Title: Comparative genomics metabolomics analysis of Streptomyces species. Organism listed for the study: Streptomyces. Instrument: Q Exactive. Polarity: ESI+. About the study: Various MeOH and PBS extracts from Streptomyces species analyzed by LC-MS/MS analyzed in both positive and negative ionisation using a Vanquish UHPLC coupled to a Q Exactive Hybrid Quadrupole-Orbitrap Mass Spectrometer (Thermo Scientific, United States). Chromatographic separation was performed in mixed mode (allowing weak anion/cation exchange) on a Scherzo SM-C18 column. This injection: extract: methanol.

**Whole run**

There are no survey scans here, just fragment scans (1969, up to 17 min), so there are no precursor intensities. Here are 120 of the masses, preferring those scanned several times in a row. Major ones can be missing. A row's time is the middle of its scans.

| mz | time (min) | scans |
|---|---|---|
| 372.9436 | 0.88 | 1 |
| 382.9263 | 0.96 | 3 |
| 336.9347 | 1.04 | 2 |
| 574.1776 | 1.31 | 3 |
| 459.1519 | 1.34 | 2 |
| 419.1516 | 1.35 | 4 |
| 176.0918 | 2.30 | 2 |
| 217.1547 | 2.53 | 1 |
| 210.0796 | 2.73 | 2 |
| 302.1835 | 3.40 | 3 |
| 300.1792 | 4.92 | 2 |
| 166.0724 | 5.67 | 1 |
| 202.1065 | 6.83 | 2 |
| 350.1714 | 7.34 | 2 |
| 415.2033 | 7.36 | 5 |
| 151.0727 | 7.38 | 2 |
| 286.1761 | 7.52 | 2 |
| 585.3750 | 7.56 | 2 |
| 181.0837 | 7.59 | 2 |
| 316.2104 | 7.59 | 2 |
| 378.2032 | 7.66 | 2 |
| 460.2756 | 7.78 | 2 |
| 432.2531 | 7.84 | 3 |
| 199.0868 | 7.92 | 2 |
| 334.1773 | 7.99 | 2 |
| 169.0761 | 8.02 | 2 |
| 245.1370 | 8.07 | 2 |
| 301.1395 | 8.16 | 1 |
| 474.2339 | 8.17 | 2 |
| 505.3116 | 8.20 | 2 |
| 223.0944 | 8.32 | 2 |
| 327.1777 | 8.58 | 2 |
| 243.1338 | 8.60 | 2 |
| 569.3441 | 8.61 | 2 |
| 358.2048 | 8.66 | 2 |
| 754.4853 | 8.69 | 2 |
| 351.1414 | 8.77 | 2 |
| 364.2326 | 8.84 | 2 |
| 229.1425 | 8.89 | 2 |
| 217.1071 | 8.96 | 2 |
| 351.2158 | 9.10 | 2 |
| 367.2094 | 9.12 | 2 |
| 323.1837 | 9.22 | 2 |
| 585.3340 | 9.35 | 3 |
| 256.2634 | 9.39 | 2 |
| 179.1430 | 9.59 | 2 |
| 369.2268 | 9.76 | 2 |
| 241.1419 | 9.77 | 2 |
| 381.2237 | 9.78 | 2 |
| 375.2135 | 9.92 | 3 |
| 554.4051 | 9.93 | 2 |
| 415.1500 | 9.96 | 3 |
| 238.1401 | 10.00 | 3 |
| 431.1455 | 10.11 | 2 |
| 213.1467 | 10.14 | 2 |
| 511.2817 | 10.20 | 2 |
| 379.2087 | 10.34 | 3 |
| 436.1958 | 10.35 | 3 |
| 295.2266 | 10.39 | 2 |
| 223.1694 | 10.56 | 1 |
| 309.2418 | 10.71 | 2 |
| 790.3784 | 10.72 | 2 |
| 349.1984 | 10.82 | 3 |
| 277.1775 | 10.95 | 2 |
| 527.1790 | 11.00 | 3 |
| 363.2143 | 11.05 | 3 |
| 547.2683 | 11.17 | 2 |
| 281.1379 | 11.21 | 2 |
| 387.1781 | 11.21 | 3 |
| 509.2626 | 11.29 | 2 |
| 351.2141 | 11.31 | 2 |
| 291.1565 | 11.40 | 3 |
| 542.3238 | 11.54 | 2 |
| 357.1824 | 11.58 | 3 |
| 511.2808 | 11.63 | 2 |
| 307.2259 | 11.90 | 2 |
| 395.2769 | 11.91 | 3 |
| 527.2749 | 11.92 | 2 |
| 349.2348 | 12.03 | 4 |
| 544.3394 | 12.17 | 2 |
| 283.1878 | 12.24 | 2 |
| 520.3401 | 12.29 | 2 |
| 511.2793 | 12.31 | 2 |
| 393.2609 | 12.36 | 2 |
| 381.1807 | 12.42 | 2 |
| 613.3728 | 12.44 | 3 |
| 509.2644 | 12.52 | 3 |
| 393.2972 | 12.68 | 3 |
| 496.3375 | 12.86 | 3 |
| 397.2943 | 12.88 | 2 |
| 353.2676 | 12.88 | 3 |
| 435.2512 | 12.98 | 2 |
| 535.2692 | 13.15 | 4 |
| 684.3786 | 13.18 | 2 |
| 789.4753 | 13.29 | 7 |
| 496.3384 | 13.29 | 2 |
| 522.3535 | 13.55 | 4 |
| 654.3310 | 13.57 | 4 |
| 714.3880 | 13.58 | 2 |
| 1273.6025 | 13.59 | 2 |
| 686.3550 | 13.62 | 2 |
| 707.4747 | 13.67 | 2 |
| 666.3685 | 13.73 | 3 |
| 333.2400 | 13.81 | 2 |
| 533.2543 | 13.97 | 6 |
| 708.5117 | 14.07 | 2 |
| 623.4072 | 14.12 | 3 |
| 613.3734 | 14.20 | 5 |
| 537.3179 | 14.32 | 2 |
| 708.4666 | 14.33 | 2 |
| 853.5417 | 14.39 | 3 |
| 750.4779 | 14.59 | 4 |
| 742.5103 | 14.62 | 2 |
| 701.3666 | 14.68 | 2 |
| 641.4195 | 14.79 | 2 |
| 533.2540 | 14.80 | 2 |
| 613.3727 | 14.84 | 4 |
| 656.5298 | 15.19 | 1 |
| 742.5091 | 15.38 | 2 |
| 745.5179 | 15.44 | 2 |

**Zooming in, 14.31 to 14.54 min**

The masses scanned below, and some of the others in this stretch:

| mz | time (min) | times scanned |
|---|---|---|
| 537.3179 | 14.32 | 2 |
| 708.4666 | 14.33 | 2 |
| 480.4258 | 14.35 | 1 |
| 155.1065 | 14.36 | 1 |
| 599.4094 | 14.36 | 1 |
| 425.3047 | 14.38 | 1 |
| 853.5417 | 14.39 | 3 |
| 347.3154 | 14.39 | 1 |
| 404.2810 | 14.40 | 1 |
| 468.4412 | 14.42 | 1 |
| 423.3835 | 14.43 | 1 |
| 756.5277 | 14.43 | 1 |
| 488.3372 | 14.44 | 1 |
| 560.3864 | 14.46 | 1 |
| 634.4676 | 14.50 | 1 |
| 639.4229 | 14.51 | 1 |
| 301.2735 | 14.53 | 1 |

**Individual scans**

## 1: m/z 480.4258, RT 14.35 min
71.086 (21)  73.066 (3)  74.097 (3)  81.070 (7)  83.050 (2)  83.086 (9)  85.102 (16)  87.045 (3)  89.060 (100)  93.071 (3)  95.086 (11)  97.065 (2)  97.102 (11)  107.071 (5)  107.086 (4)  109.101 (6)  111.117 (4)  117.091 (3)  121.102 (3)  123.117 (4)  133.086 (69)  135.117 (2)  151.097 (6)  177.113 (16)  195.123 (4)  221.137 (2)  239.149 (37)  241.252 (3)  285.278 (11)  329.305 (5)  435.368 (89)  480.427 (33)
[M+NH4]+ of C26H54O6; a weak lead is 2-[2-[2-[2-(2-hexadecoxyethoxy)ethoxy]ethoxy]ethoxy]ethanol, CCCCCCCCCCCCCCCCOCCOCCOCCOCCOCCO or something close to it. Confidence 0.55.
Peak formulas, by exact mass: 71.086 C5H11+; 81.070 C6H9+; 83.086 C6H11+; 85.102 C6H13+; 95.086 C7H11+; 97.102 C7H13+; 107.071 C4H11O3+; 109.101 C8H13+; 151.097 C6H15O4+; 195.123 C8H19O5+; 239.149 C10H23O6+; 435.368 C24H51O6+ (C2H7N lost); 480.427 precursor

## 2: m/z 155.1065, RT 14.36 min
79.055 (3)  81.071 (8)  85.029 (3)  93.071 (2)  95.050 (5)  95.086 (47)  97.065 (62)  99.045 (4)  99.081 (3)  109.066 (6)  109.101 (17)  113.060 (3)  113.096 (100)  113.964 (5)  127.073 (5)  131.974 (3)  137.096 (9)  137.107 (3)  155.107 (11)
The ion is C9H15O2+. Confidence 1.00.
Peak formulas, by exact mass: 81.071 C6H9+ (C3H6O2 lost); 95.050 C6H7O+ (C3H8O lost); 95.086 C7H11+ (C2H4O2 lost); 97.065 C6H9O+ (C3H6O lost); 99.045 C5H7O2+ (C4H8 lost); 109.066 C7H9O+ (C2H6O lost); 109.101 C8H13+ (CH2O2 lost); 113.096 C7H13O+ (C2H2O lost); 137.096 C9H13O+ (H2O lost); 155.107 precursor

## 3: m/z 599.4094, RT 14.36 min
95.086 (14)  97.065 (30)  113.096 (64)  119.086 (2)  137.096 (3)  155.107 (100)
Tentative composition C40H55O4+. Confidence 0.67.
Peak formulas, by exact mass: 95.086 C7H11+; 97.065 C6H9O+; 113.096 C7H13O+; 155.107 C9H15O2+

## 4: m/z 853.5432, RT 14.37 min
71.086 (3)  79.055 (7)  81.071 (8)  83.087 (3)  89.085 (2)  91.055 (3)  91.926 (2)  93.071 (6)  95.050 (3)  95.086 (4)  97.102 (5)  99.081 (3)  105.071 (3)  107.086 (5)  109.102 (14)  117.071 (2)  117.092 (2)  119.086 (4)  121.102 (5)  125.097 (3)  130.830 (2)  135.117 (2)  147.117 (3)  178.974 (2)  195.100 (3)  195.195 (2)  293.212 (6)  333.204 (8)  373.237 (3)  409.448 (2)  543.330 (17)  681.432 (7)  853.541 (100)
Low-mass fragments fit 147.117 C11H15+, 135.117 C10H15+, 121.102 C9H13+, 119.086 C9H11+, 117.071 C9H9+, 109.102 C8H13+, 105.071 C8H9+, 97.102 C7H13+, 95.086 C7H11+, 95.050 C6H7O+.

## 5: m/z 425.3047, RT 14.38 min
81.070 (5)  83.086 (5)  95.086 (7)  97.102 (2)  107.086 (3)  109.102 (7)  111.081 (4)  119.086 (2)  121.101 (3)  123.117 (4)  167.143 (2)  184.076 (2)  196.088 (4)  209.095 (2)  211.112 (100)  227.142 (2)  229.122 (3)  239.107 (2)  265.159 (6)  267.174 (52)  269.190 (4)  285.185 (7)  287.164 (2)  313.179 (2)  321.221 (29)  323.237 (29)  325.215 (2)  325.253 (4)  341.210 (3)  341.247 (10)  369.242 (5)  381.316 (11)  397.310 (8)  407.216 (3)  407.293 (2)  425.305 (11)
Tentative composition C28H41O3+. Confidence 0.83.
Peak formulas, by exact mass: 81.070 C6H9+; 83.086 C6H11+; 95.086 C7H11+; 109.102 C8H13+; 123.117 C9H15+; 211.112 C15H15O+; 265.159 C19H21O+; 267.174 C19H23O+; 285.185 C19H25O2+; 321.221 C23H29O+; 323.237 C23H31O+; 341.247 C23H33O2+ (C5H8O lost); 369.242 C24H33O3+ (C4H8 lost); 381.316 C27H41O+ (CO2 lost); 397.310 C27H41O2+ (CO lost); 425.305 precursor

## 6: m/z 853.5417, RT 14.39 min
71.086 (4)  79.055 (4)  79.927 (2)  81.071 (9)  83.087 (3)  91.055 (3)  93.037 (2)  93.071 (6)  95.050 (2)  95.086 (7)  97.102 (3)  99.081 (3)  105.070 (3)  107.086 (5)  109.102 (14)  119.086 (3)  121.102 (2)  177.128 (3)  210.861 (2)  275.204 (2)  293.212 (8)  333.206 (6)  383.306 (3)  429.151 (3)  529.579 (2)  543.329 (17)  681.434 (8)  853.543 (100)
Low-mass fragments fit 121.102 C9H13+, 119.086 C9H11+, 109.102 C8H13+, 107.086 C8H11+, 105.070 C8H9+, 79.055 C6H7+.

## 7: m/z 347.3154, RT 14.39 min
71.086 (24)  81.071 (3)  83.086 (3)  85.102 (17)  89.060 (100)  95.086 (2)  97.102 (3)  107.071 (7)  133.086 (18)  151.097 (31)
Likely 2-[2-(2-tetradecoxyethoxy)ethoxy]ethanol, CCCCCCCCCCCCCCOCCOCCOCCO or a close isomer (C20H42O4, [M+H]+). Confidence 0.71. Likely class: Organooxygen compounds.
Peak formulas, by exact mass: 71.086 C5H11+; 85.102 C6H13+; 107.071 C4H11O3+; 151.097 C6H15O4+

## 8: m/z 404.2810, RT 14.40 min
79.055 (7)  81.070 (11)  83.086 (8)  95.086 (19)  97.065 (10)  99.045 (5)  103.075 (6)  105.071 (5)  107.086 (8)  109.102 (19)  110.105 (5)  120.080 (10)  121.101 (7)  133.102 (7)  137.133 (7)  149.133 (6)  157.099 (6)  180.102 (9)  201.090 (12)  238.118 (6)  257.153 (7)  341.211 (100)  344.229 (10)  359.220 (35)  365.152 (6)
Low-mass fragments fit 149.133 C11H17+, 137.133 C10H17+, 133.102 C10H13+, 121.101 C9H13+, 109.102 C8H13+, 107.086 C8H11+, 105.071 C8H9+, 103.075 C5H11O2+, 99.045 C5H7O2+, 97.065 C6H9O+, 95.086 C7H11+, 81.070 C6H9+.

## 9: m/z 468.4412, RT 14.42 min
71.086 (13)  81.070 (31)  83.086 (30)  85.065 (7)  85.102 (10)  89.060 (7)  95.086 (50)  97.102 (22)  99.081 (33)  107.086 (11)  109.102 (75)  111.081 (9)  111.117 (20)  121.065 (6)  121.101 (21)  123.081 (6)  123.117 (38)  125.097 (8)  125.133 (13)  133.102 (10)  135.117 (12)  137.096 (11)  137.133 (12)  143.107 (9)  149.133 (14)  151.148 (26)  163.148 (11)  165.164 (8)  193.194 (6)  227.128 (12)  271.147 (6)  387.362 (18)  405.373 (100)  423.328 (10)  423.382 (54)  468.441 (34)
The ion is C29H58NO3+. Confidence 0.99.
Peak formulas, by exact mass: 71.086 C5H11+; 81.070 C6H9+; 83.086 C6H11+; 85.065 C5H9O+; 85.102 C6H13+; 95.086 C7H11+; 97.102 C7H13+; 99.081 C6H11O+; 107.086 C8H11+; 109.102 C8H13+; 111.081 C7H11O+; 111.117 C8H15+; 121.065 C8H9O+; 121.101 C9H13+; 123.081 C8H11O+; 123.117 C9H15+; 125.097 C8H13O+; 125.133 C9H17+; 133.102 C10H13+; 135.117 C10H15+; 137.096 C9H13O+; 137.133 C10H17+; 143.107 C8H15O2+; 149.133 C11H17+; 151.148 C11H19+; 163.148 C12H19+; 165.164 C12H21+; 387.362 C27H47O+; 405.373 C27H49O2+; 468.441 precursor

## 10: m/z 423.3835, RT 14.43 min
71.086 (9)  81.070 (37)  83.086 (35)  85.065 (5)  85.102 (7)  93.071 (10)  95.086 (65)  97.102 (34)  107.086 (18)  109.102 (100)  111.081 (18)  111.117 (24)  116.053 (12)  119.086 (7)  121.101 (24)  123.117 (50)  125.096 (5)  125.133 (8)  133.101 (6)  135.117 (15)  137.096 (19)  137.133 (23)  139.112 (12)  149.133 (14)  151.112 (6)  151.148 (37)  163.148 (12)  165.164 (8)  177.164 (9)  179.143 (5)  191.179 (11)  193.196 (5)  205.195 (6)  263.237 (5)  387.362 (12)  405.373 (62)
Tentative composition C27H51O3+. Confidence 0.81.
Peak formulas, by exact mass: 71.086 C5H11+; 81.070 C6H9+; 83.086 C6H11+; 85.065 C5H9O+; 85.102 C6H13+; 93.071 C7H9+; 95.086 C7H11+; 97.102 C7H13+; 107.086 C8H11+; 109.102 C8H13+; 111.081 C7H11O+; 111.117 C8H15+; 119.086 C9H11+; 121.101 C9H13+; 123.117 C9H15+; 125.096 C8H13O+; 125.133 C9H17+; 133.101 C10H13+; 135.117 C10H15+; 137.096 C9H13O+; 137.133 C10H17+; 139.112 C9H15O+; 149.133 C11H17+; 151.112 C10H15O+; 151.148 C11H19+; 163.148 C12H19+; 165.164 C12H21+; 177.164 C13H21+; 179.143 C12H19O+; 191.179 C14H23+; 193.196 C14H25+; 205.195 C15H25+; 263.237 C18H31O+; 387.362 C27H47O+ (2 H2O lost); 405.373 C27H49O2+ (H2O lost)

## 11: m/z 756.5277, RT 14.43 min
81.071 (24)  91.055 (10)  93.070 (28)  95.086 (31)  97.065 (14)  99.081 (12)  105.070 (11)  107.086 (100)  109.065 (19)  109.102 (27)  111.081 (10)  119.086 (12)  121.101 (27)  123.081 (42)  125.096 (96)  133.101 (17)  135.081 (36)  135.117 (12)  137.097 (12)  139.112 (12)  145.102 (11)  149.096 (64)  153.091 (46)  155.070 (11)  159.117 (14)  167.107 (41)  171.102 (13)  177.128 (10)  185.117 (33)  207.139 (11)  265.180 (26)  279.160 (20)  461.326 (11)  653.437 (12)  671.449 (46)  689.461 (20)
Likely formula C41H70O11 ([M+NH4]+, ion C41H74NO11+). Confidence 0.98.
Ranked candidates for C41H70O11 [M+NH4]+: COC1CC(CC2CCC(C)C(C(C)C(=O)O)O2)OC2(OC(C)(C3CCC(C)(C4OC(C5OC(CO)(OC)C(C)CC5C)CC4C)O3)CC2C)C1C (0.08); COCC1(O)OC(C2CC(C)C(C3(C)CCC(C4(C)CC(C)C5(OC(CC6CCC(C)C(C(C)C(=O)O)O6)CC(OC)C5C)O4)O3)O2)C(C)CC1C (0.04); COC(=O)C(C)C1OC(CC2CC(OC)C(C)C3(O2)OC(C)(C2CCC(C)(C4OC(C5OC(O)(CO)C(C)CC5C)CC4C)O2)CC3C)CCC1C (in silico) (0.04); COC1CC(CC(O)CCC(C)C=C(C)C(=O)O)OC2(OC(C)(C3CCC(C)(C4OC(C5OC(OC)(OC)C(C)CC5C)CC4C)O3)CC2C)C1C (0.04); something else (0.80)
Peak formulas, by exact mass: 81.071 C6H9+; 91.055 C7H7+; 93.070 C7H9+; 95.086 C7H11+; 97.065 C6H9O+; 99.081 C6H11O+; 105.070 C8H9+; 107.086 C8H11+; 109.065 C7H9O+; 109.102 C8H13+; 111.081 C7H11O+; 119.086 C9H11+; 121.101 C9H13+; 123.081 C8H11O+; 125.096 C8H13O+; 133.101 C10H13+; 135.081 C9H11O+; 135.117 C10H15+; 137.097 C9H13O+; 139.112 C9H15O+; 145.102 C11H13+; 149.096 C10H13O+; 153.091 C9H13O2+; 155.070 C8H11O3+; 159.117 C12H15+; 167.107 C10H15O2+; 171.102 C9H15O3+; 177.128 C12H17O+; 185.117 C10H17O3+; 207.139 C13H19O2+; 265.180 C16H25O3+; 279.160 C16H23O4+; 461.326 C28H45O5+

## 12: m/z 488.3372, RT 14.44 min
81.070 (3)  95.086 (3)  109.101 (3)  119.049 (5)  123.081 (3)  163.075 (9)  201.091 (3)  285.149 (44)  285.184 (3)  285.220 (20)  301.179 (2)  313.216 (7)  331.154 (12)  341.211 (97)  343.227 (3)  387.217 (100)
Formula only (level 4): ion C29H46NO5+; adduct uncertain.
Peak formulas, by exact mass: 119.049 C8H7O+; 163.075 C10H11O2+; 285.149 C18H21O3+; 313.216 C21H29O2+; 331.154 C19H23O5+; 341.211 C22H29O3+; 387.217 C23H31O5+

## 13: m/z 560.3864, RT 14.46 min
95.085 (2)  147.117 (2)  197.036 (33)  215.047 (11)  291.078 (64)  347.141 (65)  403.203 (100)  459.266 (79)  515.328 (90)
Mass differences fit C2H7N to 515.328. Ranked ion formulas (unconfirmed): C33H55NO4P+, score 0.38.

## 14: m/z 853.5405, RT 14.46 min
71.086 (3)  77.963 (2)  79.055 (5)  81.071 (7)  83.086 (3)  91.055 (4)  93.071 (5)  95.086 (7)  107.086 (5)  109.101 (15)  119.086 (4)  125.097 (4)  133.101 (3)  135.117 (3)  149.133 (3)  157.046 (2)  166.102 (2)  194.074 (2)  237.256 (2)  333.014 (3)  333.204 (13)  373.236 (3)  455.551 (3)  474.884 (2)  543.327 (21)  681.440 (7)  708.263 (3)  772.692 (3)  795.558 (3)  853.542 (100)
Low-mass fragments fit 149.133 C11H17+, 135.117 C10H15+, 133.101 C10H13+, 119.086 C9H11+, 109.101 C8H13+, 91.055 C7H7+, 71.086 C5H11+.

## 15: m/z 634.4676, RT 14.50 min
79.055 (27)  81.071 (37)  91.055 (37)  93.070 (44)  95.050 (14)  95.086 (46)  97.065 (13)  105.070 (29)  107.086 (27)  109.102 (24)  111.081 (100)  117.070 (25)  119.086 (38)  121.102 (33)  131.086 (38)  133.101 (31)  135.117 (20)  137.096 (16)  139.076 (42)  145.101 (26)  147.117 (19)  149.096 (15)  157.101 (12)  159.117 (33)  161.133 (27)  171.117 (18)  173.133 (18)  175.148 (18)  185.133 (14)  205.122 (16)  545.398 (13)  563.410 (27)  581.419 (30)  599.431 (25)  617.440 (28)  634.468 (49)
Likely formula C37H60O7 ([M+NH4]+, ion C37H64NO7+). Confidence 0.78.
Peak formulas, by exact mass: 79.055 C6H7+; 81.071 C6H9+; 91.055 C7H7+; 93.070 C7H9+; 95.050 C6H7O+; 95.086 C7H11+; 97.065 C6H9O+; 105.070 C8H9+; 107.086 C8H11+; 109.102 C8H13+; 111.081 C7H11O+; 117.070 C9H9+; 119.086 C9H11+; 121.102 C9H13+; 131.086 C10H11+; 133.101 C10H13+; 135.117 C10H15+; 137.096 C9H13O+; 139.076 C8H11O2+; 145.101 C11H13+; 147.117 C11H15+; 149.096 C10H13O+; 157.101 C12H13+; 159.117 C12H15+; 161.133 C12H17+; 171.117 C13H15+; 173.133 C13H17+; 175.148 C13H19+; 185.133 C14H17+; 205.122 C13H17O2+; 563.410 C37H55O4+; 581.419 C37H57O5+ (2 H2O + NH3 lost); 599.431 C37H59O6+ (H2O + NH3 lost); 634.468 precursor

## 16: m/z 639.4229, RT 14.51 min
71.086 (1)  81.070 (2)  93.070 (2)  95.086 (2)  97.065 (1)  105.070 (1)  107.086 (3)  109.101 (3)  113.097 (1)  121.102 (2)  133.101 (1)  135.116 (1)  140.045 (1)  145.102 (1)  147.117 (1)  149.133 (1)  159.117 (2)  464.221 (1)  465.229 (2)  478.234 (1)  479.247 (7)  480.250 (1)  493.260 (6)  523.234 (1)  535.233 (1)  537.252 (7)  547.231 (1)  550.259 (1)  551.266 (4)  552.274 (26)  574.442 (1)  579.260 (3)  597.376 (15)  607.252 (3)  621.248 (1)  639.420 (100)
Elutes with scan 15, and the two masses fit one molecule, C37H60O7, as [M+NH4]+ there and [M+Na]+ here. Going by this scan only: Mass differences fit C3H6 to 597.376. Low-mass fragments fit 159.117 C12H15+, 149.133 C11H17+, 121.102 C9H13+, 109.101 C8H13+, 107.086 C8H11+, 95.086 C7H11+, 93.070 C7H9+, 81.070 C6H9+.

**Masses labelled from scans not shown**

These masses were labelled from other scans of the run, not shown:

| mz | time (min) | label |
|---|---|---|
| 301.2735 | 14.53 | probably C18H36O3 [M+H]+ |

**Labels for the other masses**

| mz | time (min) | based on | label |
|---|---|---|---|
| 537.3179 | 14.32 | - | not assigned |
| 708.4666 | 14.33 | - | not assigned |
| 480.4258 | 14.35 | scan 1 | tentatively 2-[2-[2-[2-(2-hexadecoxyethoxy)ethoxy]ethoxy]ethoxy]ethanol or an isomer, C26H54O6 [M+NH4]+, usually a lab contaminant |
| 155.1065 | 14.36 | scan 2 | C9H15O2+ |
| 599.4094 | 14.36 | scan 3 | tentatively C40H55O4+ |
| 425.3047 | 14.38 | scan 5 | tentatively C28H41O3+ |
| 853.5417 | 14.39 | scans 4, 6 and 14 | not assigned |
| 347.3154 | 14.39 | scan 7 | likely 2-[2-(2-tetradecoxyethoxy)ethoxy]ethanol or an isomer, C20H42O4 [M+H]+, usually a lab contaminant |
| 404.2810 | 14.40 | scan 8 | not assigned |
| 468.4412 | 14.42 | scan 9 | C29H58NO3+ |
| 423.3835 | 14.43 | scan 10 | tentatively C27H51O3+ |
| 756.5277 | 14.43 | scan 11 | probably C41H70O11 [M+NH4]+ |
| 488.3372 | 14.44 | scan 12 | C29H46NO5+ |
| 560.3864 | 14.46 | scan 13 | not assigned |
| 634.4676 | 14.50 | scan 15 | probably C37H60O7 [M+NH4]+ |
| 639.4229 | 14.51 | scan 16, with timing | probably [M+Na]+ of the molecule that gives 634.4676 (C37H60O7) |

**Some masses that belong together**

- At 14.50 min, 2 masses probably come from one molecule, C37H60O7: 634.4676 [M+NH4]+ and 639.4229 [M+Na]+.